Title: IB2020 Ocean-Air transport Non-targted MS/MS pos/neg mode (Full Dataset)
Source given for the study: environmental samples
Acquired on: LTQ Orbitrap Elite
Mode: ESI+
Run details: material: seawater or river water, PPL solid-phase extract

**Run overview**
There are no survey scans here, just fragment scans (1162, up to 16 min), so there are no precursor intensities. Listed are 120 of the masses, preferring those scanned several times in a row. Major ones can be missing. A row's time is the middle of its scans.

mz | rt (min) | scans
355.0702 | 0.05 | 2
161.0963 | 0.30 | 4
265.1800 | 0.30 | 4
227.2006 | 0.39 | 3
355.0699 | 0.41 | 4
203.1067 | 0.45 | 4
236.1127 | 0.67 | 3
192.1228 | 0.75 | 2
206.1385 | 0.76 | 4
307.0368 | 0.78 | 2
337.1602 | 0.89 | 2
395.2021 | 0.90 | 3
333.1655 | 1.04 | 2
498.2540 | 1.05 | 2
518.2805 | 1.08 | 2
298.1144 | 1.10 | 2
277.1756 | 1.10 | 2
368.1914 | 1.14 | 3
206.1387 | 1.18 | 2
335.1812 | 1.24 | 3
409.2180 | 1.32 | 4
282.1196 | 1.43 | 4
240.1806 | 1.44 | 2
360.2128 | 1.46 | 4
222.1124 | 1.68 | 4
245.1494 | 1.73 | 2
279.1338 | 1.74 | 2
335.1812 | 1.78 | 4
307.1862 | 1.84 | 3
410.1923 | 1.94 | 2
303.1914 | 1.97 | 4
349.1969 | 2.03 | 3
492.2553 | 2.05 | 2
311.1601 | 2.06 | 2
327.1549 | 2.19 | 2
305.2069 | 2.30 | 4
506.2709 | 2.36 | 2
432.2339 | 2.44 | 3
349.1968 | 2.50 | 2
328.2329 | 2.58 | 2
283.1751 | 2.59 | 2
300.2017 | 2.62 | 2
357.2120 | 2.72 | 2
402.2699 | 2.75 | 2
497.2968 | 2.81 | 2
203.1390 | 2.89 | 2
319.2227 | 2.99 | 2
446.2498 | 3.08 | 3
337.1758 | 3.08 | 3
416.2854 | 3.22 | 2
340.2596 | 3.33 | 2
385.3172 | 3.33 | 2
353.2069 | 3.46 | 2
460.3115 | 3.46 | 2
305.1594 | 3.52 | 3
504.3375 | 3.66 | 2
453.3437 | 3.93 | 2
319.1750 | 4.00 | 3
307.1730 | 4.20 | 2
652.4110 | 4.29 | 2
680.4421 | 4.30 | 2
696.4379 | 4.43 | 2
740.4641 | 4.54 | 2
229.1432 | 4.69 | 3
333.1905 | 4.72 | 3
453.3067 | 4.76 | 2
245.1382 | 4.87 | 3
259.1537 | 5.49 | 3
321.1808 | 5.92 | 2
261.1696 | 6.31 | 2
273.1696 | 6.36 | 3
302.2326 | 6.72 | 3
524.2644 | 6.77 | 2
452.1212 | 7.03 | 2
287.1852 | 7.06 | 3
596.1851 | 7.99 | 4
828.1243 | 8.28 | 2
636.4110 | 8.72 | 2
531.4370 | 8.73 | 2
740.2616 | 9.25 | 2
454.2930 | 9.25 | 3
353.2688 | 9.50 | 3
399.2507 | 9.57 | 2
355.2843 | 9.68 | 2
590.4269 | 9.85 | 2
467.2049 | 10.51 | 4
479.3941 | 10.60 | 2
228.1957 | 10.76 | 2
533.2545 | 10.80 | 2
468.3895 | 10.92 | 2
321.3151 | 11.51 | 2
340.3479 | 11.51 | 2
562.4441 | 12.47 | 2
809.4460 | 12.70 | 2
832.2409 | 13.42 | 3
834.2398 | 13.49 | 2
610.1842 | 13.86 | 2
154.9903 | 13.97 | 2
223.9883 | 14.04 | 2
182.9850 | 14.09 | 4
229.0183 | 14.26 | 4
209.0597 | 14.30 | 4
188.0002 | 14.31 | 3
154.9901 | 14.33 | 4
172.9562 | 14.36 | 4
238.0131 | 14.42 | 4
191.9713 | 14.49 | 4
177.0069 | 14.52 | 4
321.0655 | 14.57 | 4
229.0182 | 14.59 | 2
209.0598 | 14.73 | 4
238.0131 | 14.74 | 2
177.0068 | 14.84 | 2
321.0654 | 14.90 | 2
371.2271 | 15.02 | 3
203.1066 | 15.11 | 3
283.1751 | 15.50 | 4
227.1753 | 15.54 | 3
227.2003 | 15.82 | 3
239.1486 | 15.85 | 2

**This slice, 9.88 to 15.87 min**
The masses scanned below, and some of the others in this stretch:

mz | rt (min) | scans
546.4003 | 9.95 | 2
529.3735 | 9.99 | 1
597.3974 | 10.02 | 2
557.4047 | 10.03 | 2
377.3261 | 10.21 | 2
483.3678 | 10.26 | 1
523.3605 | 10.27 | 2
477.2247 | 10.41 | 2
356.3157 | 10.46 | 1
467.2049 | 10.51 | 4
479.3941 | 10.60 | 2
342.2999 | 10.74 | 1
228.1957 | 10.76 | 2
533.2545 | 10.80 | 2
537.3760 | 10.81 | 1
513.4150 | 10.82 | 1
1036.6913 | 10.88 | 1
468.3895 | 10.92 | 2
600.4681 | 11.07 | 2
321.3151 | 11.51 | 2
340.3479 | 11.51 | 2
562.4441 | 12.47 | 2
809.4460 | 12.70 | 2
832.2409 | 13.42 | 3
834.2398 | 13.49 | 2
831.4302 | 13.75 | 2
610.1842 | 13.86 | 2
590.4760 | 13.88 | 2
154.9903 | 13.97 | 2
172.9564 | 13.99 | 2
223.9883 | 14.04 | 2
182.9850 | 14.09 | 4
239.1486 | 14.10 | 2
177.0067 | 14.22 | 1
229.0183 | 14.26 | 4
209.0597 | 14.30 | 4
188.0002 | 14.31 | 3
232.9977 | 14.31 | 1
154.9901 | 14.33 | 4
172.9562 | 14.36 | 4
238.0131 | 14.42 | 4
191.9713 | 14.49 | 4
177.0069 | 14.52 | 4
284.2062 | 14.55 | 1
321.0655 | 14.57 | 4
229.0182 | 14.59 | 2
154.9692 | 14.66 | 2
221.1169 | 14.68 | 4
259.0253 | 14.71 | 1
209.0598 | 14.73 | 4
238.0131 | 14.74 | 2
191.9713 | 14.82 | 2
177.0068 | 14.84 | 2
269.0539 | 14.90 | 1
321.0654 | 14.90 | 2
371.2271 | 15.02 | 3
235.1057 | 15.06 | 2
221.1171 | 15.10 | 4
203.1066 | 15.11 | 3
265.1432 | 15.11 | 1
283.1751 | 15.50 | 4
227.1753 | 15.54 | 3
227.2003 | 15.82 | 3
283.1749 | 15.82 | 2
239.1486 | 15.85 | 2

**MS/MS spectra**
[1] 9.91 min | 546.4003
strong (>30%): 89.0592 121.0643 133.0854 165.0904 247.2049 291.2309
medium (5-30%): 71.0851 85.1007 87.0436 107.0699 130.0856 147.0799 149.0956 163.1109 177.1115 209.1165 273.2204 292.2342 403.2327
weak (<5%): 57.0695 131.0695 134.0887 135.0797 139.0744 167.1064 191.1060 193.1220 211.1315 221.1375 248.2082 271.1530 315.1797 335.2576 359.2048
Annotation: Ion formula C29H56NO8+; adduct and structure open. Estimated probability 1.00. Class: Benzene and substituted derivatives.
Assigned peaks:
  57.0695: C4H9+
  71.0851: C5H11+
  85.1007: C6H13+
  87.0436: C4H7O2+
  107.0699: C4H11O3+
  121.0643: C8H9O+
  135.0797: C9H11O+
  147.0799: C10H11O+
  149.0956: C10H13O+
  163.1109: C11H15O+
  165.0904: C10H13O2+
  191.1060: C12H15O2+
  209.1165: C12H17O3+
  247.2049: C17H27O+
  273.2204: C19H29O+
  291.2309: C19H31O2+

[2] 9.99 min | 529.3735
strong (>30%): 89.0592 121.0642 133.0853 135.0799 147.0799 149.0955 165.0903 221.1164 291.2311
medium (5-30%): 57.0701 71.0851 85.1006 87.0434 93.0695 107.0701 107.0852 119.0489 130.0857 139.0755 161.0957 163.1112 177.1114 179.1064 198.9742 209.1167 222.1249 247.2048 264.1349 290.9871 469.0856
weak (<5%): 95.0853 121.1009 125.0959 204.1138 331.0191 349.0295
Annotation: [M+H]+ of C29H52O8; a weak lead is CCCCCCCCCc1ccc(OCCOCCOCCOCCOCCOCCOCCO)cc1 or something close to it. Estimated probability 0.52.
Ranked candidates for C29H52O8 [M+H]+:
  CCCCCCCCCc1ccc(OCCOCCOCCOCCOCCOCCOCCO)cc1 0.43
  CCCCCCC(C)(C)c1ccc(OCCOCCOCCOCCOCCOCCOCCO)cc1 0.05
  CCCCCCCCCc1ccccc1OCCOCCOCCOCCOCCOCCOCCO 0.03
  other 0.49
Assigned peaks:
  57.0701: C4H9+
  71.0851: C5H11+
  85.1006: C6H13+
  87.0434: C4H7O2+
  93.0695: C7H9+
  95.0853: C7H11+
  107.0701: C4H11O3+
  107.0852: C8H11+
  119.0489: C8H7O+
  121.0642: C8H9O+
  121.1009: C9H13+
  125.0959: C8H13O+
  135.0799: C9H11O+
  139.0755: C8H11O2+
  147.0799: C10H11O+
  149.0955: C10H13O+
  161.0957: C11H13O+
  163.1112: C11H15O+
  165.0903: C10H13O2+
  179.1064: C11H15O2+
  209.1167: C12H17O3+
  221.1164: C13H17O3+
  222.1249: C13H18O3+•
  247.2048: C17H27O+
  264.1349: C15H20O4+•
  291.2311: C19H31O2+

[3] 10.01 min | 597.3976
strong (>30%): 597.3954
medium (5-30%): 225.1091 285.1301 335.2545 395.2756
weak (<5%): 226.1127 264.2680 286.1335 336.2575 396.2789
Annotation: No formula scored well. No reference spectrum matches.

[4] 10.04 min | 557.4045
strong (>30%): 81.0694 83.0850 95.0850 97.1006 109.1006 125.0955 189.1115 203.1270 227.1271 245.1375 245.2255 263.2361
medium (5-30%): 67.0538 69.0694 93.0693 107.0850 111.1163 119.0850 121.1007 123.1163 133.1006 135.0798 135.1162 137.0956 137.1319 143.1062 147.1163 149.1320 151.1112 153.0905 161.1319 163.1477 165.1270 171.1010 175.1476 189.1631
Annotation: Ion C31H57O8+, likely [M+H]+ of C31H56O8; structure open. Estimated probability 0.97.
Assigned peaks:
  67.0538: C5H7+
  69.0694: C5H9+
  81.0694: C6H9+
  83.0850: C6H11+
  93.0693: C7H9+
  95.0850: C7H11+
  97.1006: C7H13+
  107.0850: C8H11+
  109.1006: C8H13+
  111.1163: C8H15+
  119.0850: C9H11+
  121.1007: C9H13+
  123.1163: C9H15+
  125.0955: C8H13O+
  133.1006: C10H13+
  135.0798: C9H11O+
  135.1162: C10H15+
  137.0956: C9H13O+
  137.1319: C10H17+
  143.1062: C8H15O2+
  147.1163: C11H15+
  149.1320: C11H17+
  151.1112: C10H15O+
  153.0905: C9H13O2+
  161.1319: C12H17+
  163.1477: C12H19+
  165.1270: C11H17O+
  171.1010: C9H15O3+
  175.1476: C13H19+
  189.1115: C9H17O4+
  189.1631: C14H21+
  203.1270: C10H19O4+
  227.1271: C12H19O4+
  245.1375: C12H21O5+
  245.2255: C18H29+
  263.2361: C18H31O+

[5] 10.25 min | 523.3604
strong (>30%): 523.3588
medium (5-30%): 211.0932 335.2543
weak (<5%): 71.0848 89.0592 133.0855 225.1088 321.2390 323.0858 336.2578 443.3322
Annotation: Tentative composition C28H52NaO7+. Estimated probability 0.51.
Assigned peaks:
  211.0932: C9H16NaO4+
  225.1088: C10H18NaO4+
  321.2390: C18H34NaO3+
  335.2543: C19H36NaO3+
  443.3322: C23H48NaO6+ (loss of C5H4O)
  523.3588: C28H52NaO7+ precursor

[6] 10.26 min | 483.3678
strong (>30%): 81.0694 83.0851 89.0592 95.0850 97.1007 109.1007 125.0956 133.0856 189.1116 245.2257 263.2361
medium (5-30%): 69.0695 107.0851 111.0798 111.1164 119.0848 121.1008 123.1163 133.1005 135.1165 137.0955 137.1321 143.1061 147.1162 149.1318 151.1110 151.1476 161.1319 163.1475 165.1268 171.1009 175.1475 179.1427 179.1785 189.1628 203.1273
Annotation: Tentative composition C28H51O6+. Estimated probability 0.63.
Assigned peaks:
  69.0695: C5H9+
  81.0694: C6H9+
  83.0851: C6H11+
  95.0850: C7H11+
  97.1007: C7H13+
  107.0851: C8H11+
  109.1007: C8H13+
  111.0798: C7H11O+
  111.1164: C8H15+
  119.0848: C9H11+
  121.1008: C9H13+
  123.1163: C9H15+
  125.0956: C8H13O+
  133.1005: C10H13+
  135.1165: C10H15+
  137.0955: C9H13O+
  137.1321: C10H17+
  143.1061: C8H15O2+
  147.1162: C11H15+
  149.1318: C11H17+
  151.1110: C10H15O+
  151.1476: C11H19+
  161.1319: C12H17+
  163.1475: C12H19+
  165.1268: C11H17O+
  171.1009: C9H15O3+
  175.1475: C13H19+
  179.1427: C12H19O+
  179.1785: C13H23+
  189.1116: C9H17O4+
  189.1628: C14H21+
  203.1273: C10H19O4+
  245.2257: C18H29+
  263.2361: C18H31O+

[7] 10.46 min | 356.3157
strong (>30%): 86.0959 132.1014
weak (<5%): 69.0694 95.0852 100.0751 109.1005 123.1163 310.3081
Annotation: [M+H]+ of C21H41NO3; a weak lead is 4-methyl-2-(pentadecanoylamino)pentanoic acid, CCCCCCCCCCCCCCC(=O)NC(CC(C)C)C(=O)O or something close to it. This structure is predicted, not taken from a compound database. Estimated probability 0.54.
Assigned peaks:
  86.0959: C5H12N+
  100.0751: C5H10NO+
  132.1014: C6H14NO2+

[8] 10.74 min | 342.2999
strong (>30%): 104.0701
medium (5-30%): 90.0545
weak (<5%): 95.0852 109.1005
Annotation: Ion C20H40NO3+, likely [M+H]+ of C20H39NO3; structure open. Estimated probability 0.92. Class: Carboxylic acids and derivatives.
Assigned peaks:
  90.0545: C3H8NO2+
  104.0701: C4H10NO2+

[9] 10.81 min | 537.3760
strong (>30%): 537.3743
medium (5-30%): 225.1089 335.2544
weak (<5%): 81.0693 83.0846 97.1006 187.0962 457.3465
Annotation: Tentative composition C29H54NaO7+. Estimated probability 0.83.
Assigned peaks:
  225.1089: C10H18NaO4+
  335.2544: C19H36NaO3+
  457.3465: C24H50NaO6+ (loss of C5H4O)
  537.3743: C29H54NaO7+ precursor

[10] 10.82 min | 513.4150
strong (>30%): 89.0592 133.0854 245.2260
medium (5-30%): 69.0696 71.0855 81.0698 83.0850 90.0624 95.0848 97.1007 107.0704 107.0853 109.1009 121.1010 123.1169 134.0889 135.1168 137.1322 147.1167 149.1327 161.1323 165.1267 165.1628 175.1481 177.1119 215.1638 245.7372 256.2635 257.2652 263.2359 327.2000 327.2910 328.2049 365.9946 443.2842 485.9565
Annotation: Tentative composition C30H57O6+. Estimated probability 0.83.
Assigned peaks:
  69.0696: C5H9+
  71.0855: C5H11+
  81.0698: C6H9+
  83.0850: C6H11+
  95.0848: C7H11+
  97.1007: C7H13+
  107.0704: C4H11O3+
  107.0853: C8H11+
  109.1009: C8H13+
  121.1010: C9H13+
  123.1169: C9H15+
  135.1168: C10H15+
  137.1322: C10H17+
  147.1167: C11H15+
  149.1327: C11H17+
  161.1323: C12H17+
  165.1267: C11H17O+
  165.1628: C12H21+
  175.1481: C13H19+
  215.1638: C12H23O3+
  245.2260: C18H29+
  263.2359: C18H31O+

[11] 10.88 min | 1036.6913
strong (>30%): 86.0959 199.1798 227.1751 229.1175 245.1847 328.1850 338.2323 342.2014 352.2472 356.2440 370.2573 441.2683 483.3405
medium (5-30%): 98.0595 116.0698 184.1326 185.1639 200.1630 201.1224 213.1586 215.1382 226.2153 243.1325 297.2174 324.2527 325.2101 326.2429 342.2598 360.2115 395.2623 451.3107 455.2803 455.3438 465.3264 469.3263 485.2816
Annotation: Ion C53H94N7O13+, likely [M+H]+ of C53H93N7O13; structure open. Estimated probability 0.95. Class: Peptidomimetics.
Ranked candidates for C53H93N7O13 [M+H]+:
  Surfactin C, CC(C)CCCCCCCCCC1CC(O)=NC(CCC(=O)O)C(O)=NC(CC(C)C)C(O)=NC(CC(C)C)C(O)=NC(C(C)C)C(O)=NC(CC(=O)O)C(O)=NC(CC(C)C)C(O)=NC(CC(C)C)C(=O)O1 0.13
  CCC(C)CCCCCCCC1CC(=O)NC(CCC(=O)OC)C(=O)NC(CC(C)C)C(=O)NC(CC(C)C)C(=O)NC(C(C)C)C(=O)NC(CC(=O)O)C(=O)NC(CC(C)C)C(=O)NC(CC(C)C)C(=O)O1 0.05
  CCCCCCCCCCCC1CC(=O)NC(CCC(=O)OC)C(=O)NC(CC(C)C)C(=O)NC(CC(C)C)C(=O)NC(C(C)C)C(=O)NC(CC(=O)O)C(=O)NC(CC(C)C)C(=O)NC(CC(C)C)C(=O)O1 0.04
  COC(=O)CCC1NC(=O)CC(CCCCCCCCC(C)C)OC(=O)C(CC(C)C)NC(=O)C(CC(C)C)NC(=O)C(CC(=O)O)NC(=O)C(C(C)C)NC(=O)C(CC(C)C)NC(=O)C(CC(C)C)NC1=O (in silico) 0.04
  other 0.74
Assigned peaks:
  86.0959: C5H12N+
  98.0595: C5H8NO+
  116.0698: C5H10NO2+
  184.1326: C10H18NO2+
  185.1639: C10H21N2O+
  199.1798: C11H23N2O+
  200.1630: C11H22NO2+
  201.1224: C9H17N2O3+
  213.1586: C11H21N2O2+
  215.1382: C10H19N2O3+
  226.2153: C14H28NO+
  227.1751: C12H23N2O2+
  229.1175: C10H17N2O4+
  243.1325: C11H19N2O4+
  245.1847: C12H25N2O3+
  324.2527: C19H34NO3+
  325.2101: C17H29N2O4+
  326.2429: C17H32N3O3+
  328.1850: C15H26N3O5+
  342.2598: C15H32N7O2+
  356.2440: C20H30N5O+
  451.3107: C20H43N4O7+
  455.3438: C23H45N5O4+•
  465.3264: C21H45N4O7+

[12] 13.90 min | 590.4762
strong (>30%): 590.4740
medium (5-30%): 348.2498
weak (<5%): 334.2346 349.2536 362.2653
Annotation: Ion C34H65NNaO5+, likely [M+Na]+ of C34H65NO5; structure open. Estimated probability 0.99. Class: Carboxylic acids and derivatives.
Assigned peaks:
  348.2498: C19H35NNaO3+
  590.4740: C34H65NNaO5+ precursor

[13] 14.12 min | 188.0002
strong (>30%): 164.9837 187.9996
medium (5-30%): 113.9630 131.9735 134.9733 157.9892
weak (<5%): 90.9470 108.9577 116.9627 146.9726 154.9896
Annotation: Reads as inorganic or metal-containing ion. Estimated probability 0.80.

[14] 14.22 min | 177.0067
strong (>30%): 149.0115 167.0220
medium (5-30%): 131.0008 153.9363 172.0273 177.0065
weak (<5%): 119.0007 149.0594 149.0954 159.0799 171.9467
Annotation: Reads as metal adduct ion. Estimated probability 0.89.

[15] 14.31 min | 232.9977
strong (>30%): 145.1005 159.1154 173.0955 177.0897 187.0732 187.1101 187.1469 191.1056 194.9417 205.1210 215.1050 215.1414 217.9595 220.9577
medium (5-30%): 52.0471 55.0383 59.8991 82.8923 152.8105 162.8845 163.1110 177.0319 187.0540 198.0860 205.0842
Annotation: No formula scored well. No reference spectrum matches.

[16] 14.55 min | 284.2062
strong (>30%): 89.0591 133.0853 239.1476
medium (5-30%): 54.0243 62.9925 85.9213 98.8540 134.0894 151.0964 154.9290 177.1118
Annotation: Ion C12H30NO6+, likely [M+NH4]+ of C12H26O6; structure open. Estimated probability 0.91. Class: Organooxygen compounds.
Ranked candidates for C12H26O6 [M+NH4]+:
  3,6,9,12,15-Pentaoxaheptadecan-1-ol, CCOCCOCCOCCOCCOCCO 0.33
  other 0.67
Assigned peaks:
  89.0591: C4H9O2+
  133.0853: C6H13O3+
  151.0964: C6H15O4+
  239.1476: C10H23O6+ (loss of C2H7N)

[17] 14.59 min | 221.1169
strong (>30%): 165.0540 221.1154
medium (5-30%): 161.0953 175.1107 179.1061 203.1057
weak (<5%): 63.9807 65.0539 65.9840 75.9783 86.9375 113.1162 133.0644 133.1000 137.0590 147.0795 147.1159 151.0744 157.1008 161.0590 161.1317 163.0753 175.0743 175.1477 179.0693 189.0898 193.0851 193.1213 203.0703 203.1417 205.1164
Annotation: Ion formula C13H17O3+; adduct and structure open. Estimated probability 1.00.
Assigned peaks:
  133.1000: C10H13+ (loss of C3H4O3)
  137.0590: C8H9O2+ (loss of C5H8O)
  147.0795: C10H11O+ (loss of C3H6O2)
  151.0744: C9H11O2+ (loss of C4H6O)
  161.0590: C10H9O2+ (loss of C3H8O)
  161.0953: C11H13O+ (loss of C2H4O2)
  163.0753: C10H11O2+ (loss of C3H6O)
  165.0540: C9H9O3+ (loss of C4H8)
  175.0743: C11H11O2+ (loss of C2H6O)
  175.1107: C12H15O+ (loss of CH2O2)
  179.0693: C10H11O3+ (loss of C3H6)
  179.1061: C11H15O2+ (loss of C2H2O)
  193.0851: C11H13O3+ (loss of C2H4)
  193.1213: C12H17O2+ (loss of CO)
  203.1057: C13H15O2+ (loss of H2O)
  221.1154: C13H17O3+ precursor

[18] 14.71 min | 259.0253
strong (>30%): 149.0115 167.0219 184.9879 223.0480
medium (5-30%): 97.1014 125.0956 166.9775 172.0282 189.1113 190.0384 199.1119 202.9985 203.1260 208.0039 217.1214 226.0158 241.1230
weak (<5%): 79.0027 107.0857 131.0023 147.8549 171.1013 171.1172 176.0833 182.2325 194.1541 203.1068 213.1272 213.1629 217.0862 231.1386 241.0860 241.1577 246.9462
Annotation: Reads as metal adduct ion. Estimated probability 0.63.

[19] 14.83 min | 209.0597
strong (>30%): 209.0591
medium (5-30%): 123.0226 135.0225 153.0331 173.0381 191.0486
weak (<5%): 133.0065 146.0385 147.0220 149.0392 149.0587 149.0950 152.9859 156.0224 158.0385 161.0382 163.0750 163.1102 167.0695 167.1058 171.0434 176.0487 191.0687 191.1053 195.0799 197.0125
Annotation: Level 4: C14H9O2+.
Assigned peaks:
  171.0434: C11H7O2+ (loss of C3H2)
  209.0591: C14H9O2+ precursor

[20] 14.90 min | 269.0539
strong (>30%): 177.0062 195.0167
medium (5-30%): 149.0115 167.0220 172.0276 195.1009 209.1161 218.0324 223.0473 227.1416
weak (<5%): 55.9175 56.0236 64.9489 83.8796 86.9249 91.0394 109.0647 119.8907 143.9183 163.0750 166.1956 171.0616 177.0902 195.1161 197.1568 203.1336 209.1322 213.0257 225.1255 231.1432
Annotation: Reads as metal adduct ion. Estimated probability 0.73.

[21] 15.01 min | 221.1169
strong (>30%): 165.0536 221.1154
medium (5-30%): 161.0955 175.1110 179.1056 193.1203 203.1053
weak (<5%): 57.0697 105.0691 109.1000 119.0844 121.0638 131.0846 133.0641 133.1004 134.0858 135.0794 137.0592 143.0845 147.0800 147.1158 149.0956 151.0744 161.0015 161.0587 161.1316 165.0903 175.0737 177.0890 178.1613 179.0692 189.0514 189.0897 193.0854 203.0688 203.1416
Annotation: Ion formula C13H17O3+; adduct and structure open. Estimated probability 1.00.
Assigned peaks:
  119.0844: C9H11+
  133.1004: C10H13+ (loss of C3H4O3)
  137.0592: C8H9O2+ (loss of C5H8O)
  147.0800: C10H11O+ (loss of C3H6O2)
  147.1158: C11H15+ (loss of C2H2O3)
  161.0587: C10H9O2+ (loss of C3H8O)
  161.0955: C11H13O+ (loss of C2H4O2)
  165.0536: C9H9O3+ (loss of C4H8)
  165.0903: C10H13O2+ (loss of C3H4O)
  175.0737: C11H11O2+ (loss of C2H6O)
  175.1110: C12H15O+ (loss of CH2O2)
  179.0692: C10H11O3+ (loss of C3H6)
  179.1056: C11H15O2+ (loss of C2H2O)
  193.0854: C11H13O3+ (loss of C2H4)
  203.1053: C13H15O2+ (loss of H2O)
  221.1154: C13H17O3+ precursor

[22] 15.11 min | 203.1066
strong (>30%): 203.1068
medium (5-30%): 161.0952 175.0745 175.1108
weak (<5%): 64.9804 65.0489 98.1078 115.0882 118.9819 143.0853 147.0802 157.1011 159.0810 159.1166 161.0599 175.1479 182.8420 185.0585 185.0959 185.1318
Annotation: Ion formula C13H15O2+; adduct and structure open. Estimated probability 1.00.
Assigned peaks:
  143.0853: C11H11+ (loss of C2H4O2)
  147.0802: C10H11O+ (loss of C3H4O)
  157.1011: C12H13+ (loss of CH2O2)
  159.1166: C12H15+ (loss of CO2)
  161.0599: C10H9O2+ (loss of C3H6)
  161.0952: C11H13O+ (loss of C2H2O)
  175.0745: C11H11O2+ (loss of C2H4)
  175.1108: C12H15O+ (loss of CO)
  185.0959: C13H13O+ (loss of H2O)
  203.1068: C13H15O2+ precursor

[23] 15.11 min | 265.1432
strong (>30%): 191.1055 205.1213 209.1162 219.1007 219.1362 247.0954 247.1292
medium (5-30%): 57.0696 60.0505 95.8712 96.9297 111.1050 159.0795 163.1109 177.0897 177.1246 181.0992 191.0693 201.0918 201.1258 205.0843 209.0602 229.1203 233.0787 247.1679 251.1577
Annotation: Ion formula C15H21O4+; adduct and structure open. Estimated probability 1.00.
Assigned peaks:
  57.0696: C4H9+
  159.0795: C11H11O+
  163.1109: C11H15O+
  177.0897: C11H13O2+ (loss of C4H8O2)
  191.0693: C11H11O3+ (loss of C4H10O)
  191.1055: C12H15O2+ (loss of C3H6O2)
  201.1258: C14H17O+ (loss of CH2O2 + H2O)
  205.0843: C12H13O3+ (loss of C3H8O)
  205.1213: C13H17O2+ (loss of C2H4O2)
  209.1162: C12H17O3+ (loss of C3H4O)
  219.1007: C13H15O3+ (loss of C2H6O)
  219.1362: C14H19O2+ (loss of CH2O2)

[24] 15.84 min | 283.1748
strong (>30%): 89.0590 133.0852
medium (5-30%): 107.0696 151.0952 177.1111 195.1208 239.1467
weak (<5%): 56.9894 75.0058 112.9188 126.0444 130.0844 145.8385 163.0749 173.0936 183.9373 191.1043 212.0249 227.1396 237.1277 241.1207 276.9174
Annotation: C12H26O7, seen as [M+H]+. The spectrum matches Hexaethylene glycol, OCCOCCOCCOCCOCCOCCO (MSI level 2).
Assigned peaks:
  89.0590: C4H9O2+ (*CCOCCO)
  133.0852: C6H13O3+ (*CCOCCOCCO)
  151.0952: C6H15O4+ (*OCCOCCOCCO)
  177.1111: C8H17O4+ (*CCOCCOCCOCCO)

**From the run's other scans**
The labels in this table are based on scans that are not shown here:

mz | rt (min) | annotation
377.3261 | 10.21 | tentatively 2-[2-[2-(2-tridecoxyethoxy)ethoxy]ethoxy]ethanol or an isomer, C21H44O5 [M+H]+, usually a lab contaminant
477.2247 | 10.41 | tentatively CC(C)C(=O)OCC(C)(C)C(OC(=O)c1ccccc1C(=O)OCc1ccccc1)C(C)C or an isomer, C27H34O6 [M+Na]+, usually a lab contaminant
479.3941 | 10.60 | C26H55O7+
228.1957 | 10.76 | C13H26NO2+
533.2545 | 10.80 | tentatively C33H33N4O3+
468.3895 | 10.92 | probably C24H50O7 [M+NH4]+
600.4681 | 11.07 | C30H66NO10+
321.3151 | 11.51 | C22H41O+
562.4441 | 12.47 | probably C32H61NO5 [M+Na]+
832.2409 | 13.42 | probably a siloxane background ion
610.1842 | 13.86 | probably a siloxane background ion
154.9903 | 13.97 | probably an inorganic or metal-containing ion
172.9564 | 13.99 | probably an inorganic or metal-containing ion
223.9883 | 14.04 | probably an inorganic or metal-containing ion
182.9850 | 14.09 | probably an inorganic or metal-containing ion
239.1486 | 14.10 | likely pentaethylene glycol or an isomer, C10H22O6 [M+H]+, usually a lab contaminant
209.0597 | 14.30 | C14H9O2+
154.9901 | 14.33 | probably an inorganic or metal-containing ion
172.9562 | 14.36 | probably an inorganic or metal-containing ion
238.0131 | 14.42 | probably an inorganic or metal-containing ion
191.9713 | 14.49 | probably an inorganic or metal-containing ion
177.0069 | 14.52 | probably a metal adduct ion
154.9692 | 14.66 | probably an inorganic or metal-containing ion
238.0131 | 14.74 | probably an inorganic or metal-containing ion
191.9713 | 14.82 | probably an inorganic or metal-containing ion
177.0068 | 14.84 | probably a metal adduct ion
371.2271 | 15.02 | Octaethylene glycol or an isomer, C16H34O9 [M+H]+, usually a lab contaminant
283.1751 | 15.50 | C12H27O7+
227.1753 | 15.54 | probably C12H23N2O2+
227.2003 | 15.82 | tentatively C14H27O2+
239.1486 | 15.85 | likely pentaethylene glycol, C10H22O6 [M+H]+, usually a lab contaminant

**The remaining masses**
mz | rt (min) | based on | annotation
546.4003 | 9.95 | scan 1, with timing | probably [M+NH4]+ of the molecule that gives 529.3735 (tentatively CCCCCCCCCc1ccc(OCCOCCOCCOCCOCCOCCOCCO)cc1 or an isomer), usually a lab contaminant
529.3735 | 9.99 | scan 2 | tentatively CCCCCCCCCc1ccc(OCCOCCOCCOCCOCCOCCOCCO)cc1 or an isomer, C29H52O8 [M+H]+, usually a lab contaminant
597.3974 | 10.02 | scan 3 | unlabelled
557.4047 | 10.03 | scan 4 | probably C31H56O8 [M+H]+
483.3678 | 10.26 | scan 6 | tentatively C28H51O6+
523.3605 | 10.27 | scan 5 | tentatively C28H52NaO7+
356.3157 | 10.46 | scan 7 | tentatively 4-methyl-2-(pentadecanoylamino)pentanoic acid or an isomer, C21H41NO3 [M+H]+
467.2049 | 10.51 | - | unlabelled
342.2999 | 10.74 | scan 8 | probably C20H39NO3 [M+H]+
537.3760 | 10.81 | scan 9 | tentatively C29H54NaO7+
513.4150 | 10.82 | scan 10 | tentatively C30H57O6+
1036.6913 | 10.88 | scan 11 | probably C53H93N7O13 [M+H]+
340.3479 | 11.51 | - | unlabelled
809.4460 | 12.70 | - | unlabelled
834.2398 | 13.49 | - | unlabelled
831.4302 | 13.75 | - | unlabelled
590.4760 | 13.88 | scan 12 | probably C34H65NO5 [M+Na]+
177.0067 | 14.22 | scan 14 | probably a metal adduct ion
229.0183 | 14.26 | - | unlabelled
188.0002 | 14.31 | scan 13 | probably an inorganic or metal-containing ion
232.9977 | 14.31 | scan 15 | unlabelled
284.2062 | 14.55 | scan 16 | probably C12H26O6 [M+NH4]+
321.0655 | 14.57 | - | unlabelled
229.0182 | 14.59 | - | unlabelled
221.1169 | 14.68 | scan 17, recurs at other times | C13H17O3+ (perhaps background, or a peak's tail)
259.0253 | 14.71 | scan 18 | probably a metal adduct ion
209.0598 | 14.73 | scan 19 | C14H9O2+
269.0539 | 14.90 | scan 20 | probably a metal adduct ion
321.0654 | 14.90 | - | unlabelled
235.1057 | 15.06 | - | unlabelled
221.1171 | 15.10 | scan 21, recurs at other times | C13H17O3+ (perhaps background, or a peak's tail)
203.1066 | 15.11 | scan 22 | C13H15O2+
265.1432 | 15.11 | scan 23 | C15H21O4+
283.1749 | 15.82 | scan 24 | putatively Hexaethylene glycol, C12H26O7 [M+H]+, usually a lab contaminant

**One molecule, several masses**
- At 9.99 min, 2 masses probably come from one molecule, tentatively CCCCCCCCCc1ccc(OCCOCCOCCOCCOCCOCCOCCO)cc1 or an isomer (C29H52O8), usually a lab contaminant: 529.3735 [M+H]+ and 546.4003 [M+NH4]+.